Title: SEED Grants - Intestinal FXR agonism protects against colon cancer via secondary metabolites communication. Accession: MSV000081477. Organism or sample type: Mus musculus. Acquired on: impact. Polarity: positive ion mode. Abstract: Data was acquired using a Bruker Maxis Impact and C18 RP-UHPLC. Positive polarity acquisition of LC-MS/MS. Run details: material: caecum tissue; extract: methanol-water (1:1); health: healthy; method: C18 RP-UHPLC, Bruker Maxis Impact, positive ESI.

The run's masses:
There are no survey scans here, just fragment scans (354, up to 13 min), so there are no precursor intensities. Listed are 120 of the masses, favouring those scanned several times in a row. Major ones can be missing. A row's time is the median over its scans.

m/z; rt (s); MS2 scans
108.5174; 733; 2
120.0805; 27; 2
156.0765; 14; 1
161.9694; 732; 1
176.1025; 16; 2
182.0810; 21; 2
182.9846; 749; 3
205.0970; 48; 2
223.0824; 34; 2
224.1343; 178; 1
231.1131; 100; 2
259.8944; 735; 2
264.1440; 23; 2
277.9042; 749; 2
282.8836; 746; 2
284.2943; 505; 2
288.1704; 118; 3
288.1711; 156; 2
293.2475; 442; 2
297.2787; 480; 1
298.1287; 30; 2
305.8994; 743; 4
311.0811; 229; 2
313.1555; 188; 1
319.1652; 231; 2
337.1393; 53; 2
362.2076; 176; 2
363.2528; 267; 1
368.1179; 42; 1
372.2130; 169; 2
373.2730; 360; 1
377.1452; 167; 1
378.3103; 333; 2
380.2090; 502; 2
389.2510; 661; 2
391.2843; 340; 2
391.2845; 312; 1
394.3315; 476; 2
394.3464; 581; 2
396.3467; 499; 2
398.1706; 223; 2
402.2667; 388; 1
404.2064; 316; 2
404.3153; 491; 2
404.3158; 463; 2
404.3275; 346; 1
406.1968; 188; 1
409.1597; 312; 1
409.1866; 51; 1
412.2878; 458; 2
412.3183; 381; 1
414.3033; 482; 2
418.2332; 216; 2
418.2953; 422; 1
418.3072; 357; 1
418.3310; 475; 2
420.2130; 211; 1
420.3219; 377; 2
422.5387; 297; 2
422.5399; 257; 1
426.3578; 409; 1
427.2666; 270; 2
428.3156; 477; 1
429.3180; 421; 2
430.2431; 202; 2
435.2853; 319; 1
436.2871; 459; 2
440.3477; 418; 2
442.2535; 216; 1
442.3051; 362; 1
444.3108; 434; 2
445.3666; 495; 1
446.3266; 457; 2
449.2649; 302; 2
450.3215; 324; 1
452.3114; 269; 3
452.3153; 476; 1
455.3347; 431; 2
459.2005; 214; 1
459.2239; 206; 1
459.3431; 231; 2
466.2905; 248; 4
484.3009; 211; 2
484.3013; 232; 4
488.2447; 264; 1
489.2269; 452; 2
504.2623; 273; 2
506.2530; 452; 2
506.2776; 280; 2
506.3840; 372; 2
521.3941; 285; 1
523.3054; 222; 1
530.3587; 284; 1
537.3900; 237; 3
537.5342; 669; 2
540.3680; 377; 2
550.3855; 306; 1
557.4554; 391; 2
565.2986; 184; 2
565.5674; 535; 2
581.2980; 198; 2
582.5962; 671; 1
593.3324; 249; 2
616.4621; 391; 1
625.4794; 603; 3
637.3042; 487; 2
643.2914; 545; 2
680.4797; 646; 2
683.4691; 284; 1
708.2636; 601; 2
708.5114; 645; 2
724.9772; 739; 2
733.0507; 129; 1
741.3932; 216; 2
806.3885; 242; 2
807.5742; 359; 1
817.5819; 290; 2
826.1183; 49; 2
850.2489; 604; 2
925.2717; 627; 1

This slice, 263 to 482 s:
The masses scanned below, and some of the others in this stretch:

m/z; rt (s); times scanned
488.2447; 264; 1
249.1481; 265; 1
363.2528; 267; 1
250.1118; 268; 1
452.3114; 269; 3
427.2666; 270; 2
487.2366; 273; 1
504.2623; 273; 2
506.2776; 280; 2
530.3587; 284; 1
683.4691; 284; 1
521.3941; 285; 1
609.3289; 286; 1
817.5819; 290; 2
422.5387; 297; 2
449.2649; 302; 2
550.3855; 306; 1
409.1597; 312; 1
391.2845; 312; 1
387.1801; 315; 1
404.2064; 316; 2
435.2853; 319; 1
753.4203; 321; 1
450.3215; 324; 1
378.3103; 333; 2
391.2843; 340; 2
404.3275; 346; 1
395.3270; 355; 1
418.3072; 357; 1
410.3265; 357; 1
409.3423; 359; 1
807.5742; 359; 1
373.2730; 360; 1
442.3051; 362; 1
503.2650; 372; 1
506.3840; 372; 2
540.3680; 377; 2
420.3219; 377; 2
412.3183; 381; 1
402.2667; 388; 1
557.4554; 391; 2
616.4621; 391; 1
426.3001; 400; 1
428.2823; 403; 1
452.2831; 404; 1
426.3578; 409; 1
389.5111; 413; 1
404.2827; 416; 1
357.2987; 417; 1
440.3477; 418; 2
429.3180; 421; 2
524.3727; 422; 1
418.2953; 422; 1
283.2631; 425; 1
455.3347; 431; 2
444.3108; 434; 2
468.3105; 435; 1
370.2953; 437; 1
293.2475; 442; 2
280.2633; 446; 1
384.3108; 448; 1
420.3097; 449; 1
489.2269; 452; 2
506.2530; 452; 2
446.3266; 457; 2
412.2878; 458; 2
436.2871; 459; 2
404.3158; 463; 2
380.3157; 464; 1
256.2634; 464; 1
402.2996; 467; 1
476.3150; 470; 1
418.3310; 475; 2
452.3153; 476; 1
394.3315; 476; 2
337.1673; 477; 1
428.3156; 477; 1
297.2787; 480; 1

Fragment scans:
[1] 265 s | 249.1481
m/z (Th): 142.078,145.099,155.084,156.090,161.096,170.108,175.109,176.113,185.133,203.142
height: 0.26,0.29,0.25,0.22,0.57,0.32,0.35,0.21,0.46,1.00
Ion formula C15H21O3+; adduct and structure open. Confidence 1.00.
Peak formulas, by exact mass:
203.142 C14H19O+ loss of CH2O2
185.133 C14H17+ loss of CH2O2 + H2O
170.108 C13H14+•
161.096 C11H13O+ loss of C4H8O2
142.078 C11H10+•

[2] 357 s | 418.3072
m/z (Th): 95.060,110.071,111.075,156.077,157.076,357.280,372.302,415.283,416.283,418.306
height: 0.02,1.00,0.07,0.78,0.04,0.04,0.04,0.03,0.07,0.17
Ion C24H40N3O3+, likely [M+H]+ of C24H39N3O3; structure open. Confidence 0.96. Class: Carboxylic acids and derivatives.
Peak formulas, by exact mass:
418.306 C24H40N3O3+ (precursor)
156.077 C6H10N3O2+
110.071 C5H8N3+

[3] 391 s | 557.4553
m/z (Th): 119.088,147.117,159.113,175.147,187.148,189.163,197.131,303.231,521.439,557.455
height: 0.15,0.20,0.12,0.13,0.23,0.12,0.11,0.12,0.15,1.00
Ion formula C36H61O4+; adduct and structure open.

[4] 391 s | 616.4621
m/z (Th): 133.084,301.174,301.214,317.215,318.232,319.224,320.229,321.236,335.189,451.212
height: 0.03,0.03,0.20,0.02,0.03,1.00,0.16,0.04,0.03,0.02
Ion formula probably C36H64NaO6+. What was isolated is the M+1 isotope of that ion. Confidence 0.74.

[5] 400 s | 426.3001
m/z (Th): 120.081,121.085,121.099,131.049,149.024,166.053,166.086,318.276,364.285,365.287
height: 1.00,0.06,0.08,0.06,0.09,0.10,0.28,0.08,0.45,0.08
Ion C27H40NO3+, likely [M+H]+ of C27H39NO3; structure open. Confidence 0.94.
Peak formulas, by exact mass:
166.086 C9H12NO2+
149.024 C8H5O3+
131.049 C9H7O+
120.081 C8H10N+

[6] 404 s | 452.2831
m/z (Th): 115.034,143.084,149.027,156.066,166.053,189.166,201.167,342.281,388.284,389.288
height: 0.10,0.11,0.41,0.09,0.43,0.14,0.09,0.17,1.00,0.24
Ion formula probably C25H42NO4S+. Confidence 0.79.
Peak formulas, by exact mass:
388.284 C24H38NO3+ loss of CH4OS
201.167 C12H25S+
189.166 C11H25S+
166.053 C5H12NO3S+
156.066 C7H10NO3+
149.027 C5H9O3S+
143.084 C11H11+

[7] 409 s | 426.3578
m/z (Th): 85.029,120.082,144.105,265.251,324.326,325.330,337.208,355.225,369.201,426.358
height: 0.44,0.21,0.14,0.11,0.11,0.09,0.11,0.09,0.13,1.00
Ion formula probably C25H48NO4+.

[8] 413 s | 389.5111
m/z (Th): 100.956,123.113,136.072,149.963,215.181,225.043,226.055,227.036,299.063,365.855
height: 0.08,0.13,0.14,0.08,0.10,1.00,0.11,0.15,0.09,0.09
Unknown.

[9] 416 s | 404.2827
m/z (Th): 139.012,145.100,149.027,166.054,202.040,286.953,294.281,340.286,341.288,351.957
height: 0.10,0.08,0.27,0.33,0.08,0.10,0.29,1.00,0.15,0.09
Ion formula probably C21H42NO4S+.

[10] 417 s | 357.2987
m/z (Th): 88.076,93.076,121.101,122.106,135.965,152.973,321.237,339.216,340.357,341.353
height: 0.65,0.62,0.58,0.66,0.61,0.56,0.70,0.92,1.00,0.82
Ion formula probably C21H41O4+. This scan alone may not settle the call. Much of the strong signal is not assigned to this ion.

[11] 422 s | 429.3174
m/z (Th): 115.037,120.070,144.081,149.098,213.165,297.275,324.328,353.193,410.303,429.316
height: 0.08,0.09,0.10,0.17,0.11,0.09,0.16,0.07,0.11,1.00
Mass differences fit C5H8O4 to 297.275.

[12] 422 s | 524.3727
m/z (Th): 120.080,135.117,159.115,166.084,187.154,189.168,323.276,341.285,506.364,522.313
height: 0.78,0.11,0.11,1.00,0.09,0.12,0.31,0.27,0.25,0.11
Ion formula probably C26H55NO7P+. This scan alone may not settle the call.

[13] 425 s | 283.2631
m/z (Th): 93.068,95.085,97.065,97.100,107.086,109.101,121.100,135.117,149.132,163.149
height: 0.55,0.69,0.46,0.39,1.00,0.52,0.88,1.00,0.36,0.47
Ion C18H35O2+, likely [M+H]+ of C18H34O2; structure open. Confidence 0.86. Class: Fatty Acyls.
Peak formulas, by exact mass:
149.132 C11H17+
135.117 C10H15+
109.101 C8H13+
107.086 C8H11+
97.100 C7H13+
97.065 C6H9O+
95.085 C7H11+

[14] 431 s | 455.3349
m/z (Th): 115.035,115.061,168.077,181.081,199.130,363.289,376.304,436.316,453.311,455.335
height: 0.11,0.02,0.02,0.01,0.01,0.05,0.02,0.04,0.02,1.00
Ion formula probably C24H48NaO6+. This scan alone may not settle the call.

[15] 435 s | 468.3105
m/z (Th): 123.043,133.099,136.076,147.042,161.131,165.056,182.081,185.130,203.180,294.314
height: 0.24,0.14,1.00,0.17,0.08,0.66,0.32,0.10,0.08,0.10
Likely the lipid FA 20:4 amide of tyrosine (C29H41NO4, [M+H]+). This scan alone may not settle the call. Confidence 0.71.
Peak formulas, by exact mass:
182.081 C9H12NO3+
136.076 C8H10NO+

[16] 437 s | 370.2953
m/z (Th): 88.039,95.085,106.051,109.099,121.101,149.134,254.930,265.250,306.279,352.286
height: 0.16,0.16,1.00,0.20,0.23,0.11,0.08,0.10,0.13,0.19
Ion formula C21H40NO4+; adduct and structure open. Confidence 1.00.
Peak formulas, by exact mass:
306.279 C20H36NO+ loss of CH2O2 + H2O
121.101 C9H13+
106.051 C3H8NO3+
95.085 C7H11+
88.039 C3H6NO2+

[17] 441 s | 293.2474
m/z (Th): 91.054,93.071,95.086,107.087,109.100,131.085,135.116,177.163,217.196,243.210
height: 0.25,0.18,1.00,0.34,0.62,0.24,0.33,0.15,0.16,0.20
Ion C19H33O2+, likely [M+H]+ of C19H32O2; structure open. Confidence 0.87. Class: Fatty Acyls. This scan alone may not settle the call.
Peak formulas, by exact mass:
243.210 C18H27+
177.163 C13H21+
135.116 C10H15+
131.085 C10H11+
109.100 C8H13+
95.086 C7H11+
91.054 C7H7+

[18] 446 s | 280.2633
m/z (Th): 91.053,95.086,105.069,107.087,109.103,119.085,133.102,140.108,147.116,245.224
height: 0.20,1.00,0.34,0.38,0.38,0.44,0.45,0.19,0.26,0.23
Tentatively the lipid FA 18:2 amide (C18H33NO, [M+H]+). This scan alone may not settle the call. Confidence 0.56.
Peak formulas, by exact mass:
147.116 C11H15+
140.108 C8H14NO+
133.102 C10H13+
119.085 C9H11+
105.069 C8H9+
95.086 C7H11+
91.053 C7H7+

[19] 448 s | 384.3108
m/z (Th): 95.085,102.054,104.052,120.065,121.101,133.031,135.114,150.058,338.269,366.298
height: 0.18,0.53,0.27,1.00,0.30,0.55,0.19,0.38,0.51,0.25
Ion formula C22H42NO4+; adduct and structure open. This scan alone may not settle the call.

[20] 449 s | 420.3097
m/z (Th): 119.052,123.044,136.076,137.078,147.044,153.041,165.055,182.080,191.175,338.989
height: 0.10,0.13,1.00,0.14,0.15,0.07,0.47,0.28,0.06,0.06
[M+H]+ of C25H41NO4; probably Tyr-C16:0, CCCCCCCCCCCCCCCC(=O)NC(Cc1ccc(O)cc1)C(=O)O or a near isomer. Confidence 0.76.
Chance of each structure for C25H41NO4 [M+H]+:
Tyr-C16:0, CCCCCCCCCCCCCCCC(=O)NC(Cc1ccc(O)cc1)C(=O)O 38%
none of these 62%
Peak formulas, by exact mass:
182.080 C9H12NO3+
165.055 C9H9O3+
147.044 C9H7O2+
136.076 C8H10NO+
123.044 C7H7O2+

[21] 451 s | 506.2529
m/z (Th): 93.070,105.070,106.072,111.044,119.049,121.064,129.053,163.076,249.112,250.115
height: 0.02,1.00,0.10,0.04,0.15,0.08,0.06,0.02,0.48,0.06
Tentatively Cc1ccc(C2OCC(C3OC(c4ccc(C)cc4)OC4COC(c5ccc(C)cc5)OC43)O2)cc1 or a related isomer (C30H32O6, [M+NH4]+). Confidence 0.51.
Chance of each structure for C30H32O6 [M+NH4]+:
Cc1ccc(C2OCC(C3OC(c4ccc(C)cc4)OC4COC(c5ccc(C)cc5)OC43)O2)cc1 19%
none of these 81%
Peak formulas, by exact mass:
249.112 C14H17O4+
121.064 C8H9O+
119.049 C8H7O+
111.044 C6H7O2+
105.070 C8H9+

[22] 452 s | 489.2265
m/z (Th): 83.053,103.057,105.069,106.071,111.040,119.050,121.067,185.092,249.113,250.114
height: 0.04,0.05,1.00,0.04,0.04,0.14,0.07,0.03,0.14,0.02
Appears at about the same time as scan 21, and together they fit one molecule, C30H32O6, as [M+NH4]+ there and [M+H]+ here. That would make the ion C30H33O6+.
Peak formulas, by exact mass:
249.113 C14H17O4+
119.050 C8H7O+
105.069 C8H9+

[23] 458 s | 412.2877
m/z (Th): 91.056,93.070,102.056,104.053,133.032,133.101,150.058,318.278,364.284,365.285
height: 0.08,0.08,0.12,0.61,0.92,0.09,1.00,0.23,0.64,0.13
Tentatively the lipid FA 18:2 amide of methionine (C23H41NO3S, [M+H]+). Confidence 0.59.
Peak formulas, by exact mass:
364.284 C22H38NO3+ loss of CH4S
318.278 C21H36NO+ loss of C2H6O2S
150.058 C5H12NO2S+
133.101 C10H13+
133.032 C5H9O2S+
104.053 C4H10NS+
93.070 C7H9+

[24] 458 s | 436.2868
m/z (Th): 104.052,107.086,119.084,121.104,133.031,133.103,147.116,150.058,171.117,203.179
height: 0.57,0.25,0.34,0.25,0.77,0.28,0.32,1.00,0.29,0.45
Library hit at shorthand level: FA 20:4 amide of methionine | C25H41NO3S | [M+H]+.
Peak formulas, by exact mass:
203.179 C15H23+
171.117 C13H15+
150.058 C5H12NO2S+
147.116 C11H15+
133.031 C5H9O2S+
107.086 C8H11+
104.052 C4H10NS+

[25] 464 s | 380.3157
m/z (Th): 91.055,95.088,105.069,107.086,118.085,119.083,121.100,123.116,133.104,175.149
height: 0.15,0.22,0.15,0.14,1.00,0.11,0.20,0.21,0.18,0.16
Ion formula C23H42NO3+; adduct and structure open. This scan alone may not settle the call.

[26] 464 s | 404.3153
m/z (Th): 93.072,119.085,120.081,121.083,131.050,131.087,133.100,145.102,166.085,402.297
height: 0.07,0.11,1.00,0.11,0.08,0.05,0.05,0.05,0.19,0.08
[M+H]+ of C25H41NO3; probably Phe-C16:0, CCCCCCCCCCCCCCCC(=O)NC(Cc1ccccc1)C(=O)O or a near isomer. Confidence 0.76.
Chance of each structure for C25H41NO3 [M+H]+:
Phe-C16:0, CCCCCCCCCCCCCCCC(=O)NC(Cc1ccccc1)C(=O)O 47%
none of these 53%
Peak formulas, by exact mass:
166.085 C9H12NO2+
120.081 C8H10N+
119.085 C9H11+

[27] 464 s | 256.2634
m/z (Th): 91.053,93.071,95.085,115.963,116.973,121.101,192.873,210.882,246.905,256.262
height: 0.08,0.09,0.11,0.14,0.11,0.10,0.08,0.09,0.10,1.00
Unknown.

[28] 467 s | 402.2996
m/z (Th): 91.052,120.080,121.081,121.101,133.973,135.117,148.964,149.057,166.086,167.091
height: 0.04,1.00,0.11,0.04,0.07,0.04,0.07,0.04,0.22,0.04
Likely the lipid FA 16:1 amide of phenylalanine (C25H39NO3, [M+H]+). Confidence 0.76.
Peak formulas, by exact mass:
166.086 C9H12NO2+
121.101 C9H13+
120.080 C8H10N+

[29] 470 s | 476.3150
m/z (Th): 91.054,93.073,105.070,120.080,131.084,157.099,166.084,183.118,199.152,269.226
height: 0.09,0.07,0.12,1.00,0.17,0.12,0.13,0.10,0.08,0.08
Ion C31H42NO3+, likely [M+H]+ of C31H41NO3; structure open. This scan alone may not settle the call. Confidence 0.72.
Peak formulas, by exact mass:
269.226 C20H29+
120.080 C8H10N+
105.070 C8H9+
91.054 C7H7+

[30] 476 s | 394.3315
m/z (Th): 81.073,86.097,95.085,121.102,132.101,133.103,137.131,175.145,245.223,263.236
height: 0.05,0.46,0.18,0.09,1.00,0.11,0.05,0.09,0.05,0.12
Likely the lipid FA 18:2 amide of leucine (C24H43NO3, [M+H]+). This scan alone may not settle the call. Confidence 0.71.
Peak formulas, by exact mass:
263.236 C18H31O+
132.101 C6H14NO2+
121.102 C9H13+
95.085 C7H11+
86.097 C5H12N+

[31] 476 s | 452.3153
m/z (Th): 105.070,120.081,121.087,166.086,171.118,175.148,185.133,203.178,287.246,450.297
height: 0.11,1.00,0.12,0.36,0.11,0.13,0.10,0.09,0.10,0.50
Likely the lipid FA 20:4 amide of phenylalanine (C29H41NO3, [M+H]+). This scan alone may not settle the call. Confidence 0.71.
Peak formulas, by exact mass:
203.178 C15H23+
185.133 C14H17+
175.148 C13H19+
166.086 C9H12NO2+
120.081 C8H10N+
105.070 C8H9+

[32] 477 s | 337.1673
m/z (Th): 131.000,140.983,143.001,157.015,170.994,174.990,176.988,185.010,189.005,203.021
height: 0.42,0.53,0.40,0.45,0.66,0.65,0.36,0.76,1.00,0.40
Reads as metal adduct ion. Confidence 0.71.

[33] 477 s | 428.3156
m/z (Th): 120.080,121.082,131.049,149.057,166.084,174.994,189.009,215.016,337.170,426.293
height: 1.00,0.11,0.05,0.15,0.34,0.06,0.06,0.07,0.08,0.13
Likely the lipid FA 18:2 amide of phenylalanine (C27H41NO3, [M+H]+). Confidence 0.76.
Peak formulas, by exact mass:
131.049 C9H7O+
120.080 C8H10N+

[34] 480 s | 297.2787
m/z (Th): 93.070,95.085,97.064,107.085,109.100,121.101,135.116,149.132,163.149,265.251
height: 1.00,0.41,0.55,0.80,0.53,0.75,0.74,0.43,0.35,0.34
Ion C19H37O2+, likely [M+H]+ of C19H36O2; structure open. Confidence 0.80. Class: Fatty Acyls.
Peak formulas, by exact mass:
149.132 C11H17+
121.101 C9H13+
109.100 C8H13+
107.085 C8H11+
97.064 C6H9O+
95.085 C7H11+
93.070 C7H9+

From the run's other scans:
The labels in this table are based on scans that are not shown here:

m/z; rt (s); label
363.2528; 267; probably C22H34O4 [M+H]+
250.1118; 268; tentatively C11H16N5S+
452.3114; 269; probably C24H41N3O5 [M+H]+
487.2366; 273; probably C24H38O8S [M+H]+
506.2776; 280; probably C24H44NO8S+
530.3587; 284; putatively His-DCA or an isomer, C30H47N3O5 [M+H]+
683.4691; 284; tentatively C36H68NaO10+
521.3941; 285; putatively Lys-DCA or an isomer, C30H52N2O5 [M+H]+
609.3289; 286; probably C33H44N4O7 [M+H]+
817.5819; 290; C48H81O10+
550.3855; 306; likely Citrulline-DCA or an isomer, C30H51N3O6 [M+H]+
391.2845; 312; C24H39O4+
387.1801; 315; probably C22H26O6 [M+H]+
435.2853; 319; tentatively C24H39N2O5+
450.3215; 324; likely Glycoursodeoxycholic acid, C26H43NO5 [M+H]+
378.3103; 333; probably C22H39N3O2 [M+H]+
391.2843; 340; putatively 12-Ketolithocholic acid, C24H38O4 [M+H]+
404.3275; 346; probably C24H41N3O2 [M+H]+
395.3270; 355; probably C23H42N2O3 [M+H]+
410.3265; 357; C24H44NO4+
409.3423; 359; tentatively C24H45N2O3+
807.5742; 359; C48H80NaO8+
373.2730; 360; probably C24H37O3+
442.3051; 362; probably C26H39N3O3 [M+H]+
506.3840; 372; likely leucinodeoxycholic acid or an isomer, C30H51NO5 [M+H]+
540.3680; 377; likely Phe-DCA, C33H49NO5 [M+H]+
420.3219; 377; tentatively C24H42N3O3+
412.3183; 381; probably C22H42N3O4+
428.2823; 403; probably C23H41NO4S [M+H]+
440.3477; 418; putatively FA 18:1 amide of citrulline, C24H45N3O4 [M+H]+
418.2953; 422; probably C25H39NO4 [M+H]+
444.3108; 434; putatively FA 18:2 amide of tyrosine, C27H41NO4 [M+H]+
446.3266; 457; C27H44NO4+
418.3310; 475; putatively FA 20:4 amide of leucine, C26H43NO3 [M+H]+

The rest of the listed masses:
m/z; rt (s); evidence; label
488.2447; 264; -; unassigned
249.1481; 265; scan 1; C15H21O3+
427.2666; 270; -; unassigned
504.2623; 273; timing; probably [M+NH4]+ of the molecule that gives 487.2366 (C24H38O8S)
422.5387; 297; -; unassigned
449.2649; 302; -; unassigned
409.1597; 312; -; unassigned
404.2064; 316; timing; probably [M+NH4]+ of the molecule that gives 387.1801 (C22H26O6)
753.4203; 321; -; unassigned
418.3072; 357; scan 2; probably C24H39N3O3 [M+H]+
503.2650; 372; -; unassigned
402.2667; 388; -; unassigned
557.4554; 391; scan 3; probably C36H61O4+
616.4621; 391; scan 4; perhaps an isotope peak of C36H64NaO6+
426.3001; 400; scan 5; probably C27H39NO3 [M+H]+
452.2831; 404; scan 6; tentatively C25H42NO4S+
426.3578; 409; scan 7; tentatively C25H48NO4+
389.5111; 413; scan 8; unassigned
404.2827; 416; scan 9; tentatively C21H42NO4S+
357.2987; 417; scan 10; tentatively C21H41O4+ (the spectrum may be mixed)
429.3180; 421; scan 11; unassigned
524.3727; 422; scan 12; tentatively C26H55NO7P+
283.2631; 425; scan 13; probably C18H34O2 [M+H]+
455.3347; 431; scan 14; tentatively C24H48NaO6+
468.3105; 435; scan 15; likely FA 20:4 amide of tyrosine, C29H41NO4 [M+H]+
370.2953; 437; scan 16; C21H40NO4+
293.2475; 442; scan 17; probably C19H32O2 [M+H]+
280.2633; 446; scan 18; tentatively FA 18:2 amide, C18H33NO [M+H]+
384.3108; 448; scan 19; probably C22H42NO4+
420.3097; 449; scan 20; likely Tyr-C16:0 or an isomer, C25H41NO4 [M+H]+
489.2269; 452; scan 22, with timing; probably [M+H]+ of the molecule that gives 506.2530 (C30H32O6), usually a lab contaminant
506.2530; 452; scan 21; tentatively Cc1ccc(C2OCC(C3OC(c4ccc(C)cc4)OC4COC(c5ccc(C)cc5)OC43)O2)cc1 or an isomer, C30H32O6 [M+NH4]+, usually a lab contaminant
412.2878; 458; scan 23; tentatively FA 18:2 amide of methionine, C23H41NO3S [M+H]+
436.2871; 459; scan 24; putatively FA 20:4 amide of methionine, C25H41NO3S [M+H]+
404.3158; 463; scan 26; likely Phe-C16:0 or an isomer, C25H41NO3 [M+H]+
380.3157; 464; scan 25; probably C23H42NO3+
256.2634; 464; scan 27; unassigned
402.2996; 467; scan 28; likely FA 16:1 amide of phenylalanine, C25H39NO3 [M+H]+
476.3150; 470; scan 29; probably C31H41NO3 [M+H]+
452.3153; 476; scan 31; likely FA 20:4 amide of phenylalanine, C29H41NO3 [M+H]+
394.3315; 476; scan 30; likely FA 18:2 amide of leucine, C24H43NO3 [M+H]+
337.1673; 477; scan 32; probably a metal adduct ion
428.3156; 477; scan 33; likely FA 18:2 amide of phenylalanine, C27H41NO3 [M+H]+
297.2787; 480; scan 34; probably C19H36O2 [M+H]+

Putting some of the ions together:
- At 273 s, 2 masses probably come from one molecule, C24H38O8S: 487.2366 [M+H]+ and 504.2623 [M+NH4]+.
- At 315 s, 2 masses probably come from one molecule, C22H26O6: 387.1801 [M+H]+ and 404.2064 [M+NH4]+.
- At 452 s, 2 masses probably come from one molecule, tentatively Cc1ccc(C2OCC(C3OC(c4ccc(C)cc4)OC4COC(c5ccc(C)cc5)OC43)O2)cc1 or an isomer (C30H32O6), usually a lab contaminant: 506.2530 [M+NH4]+ and 489.2269 [M+H]+.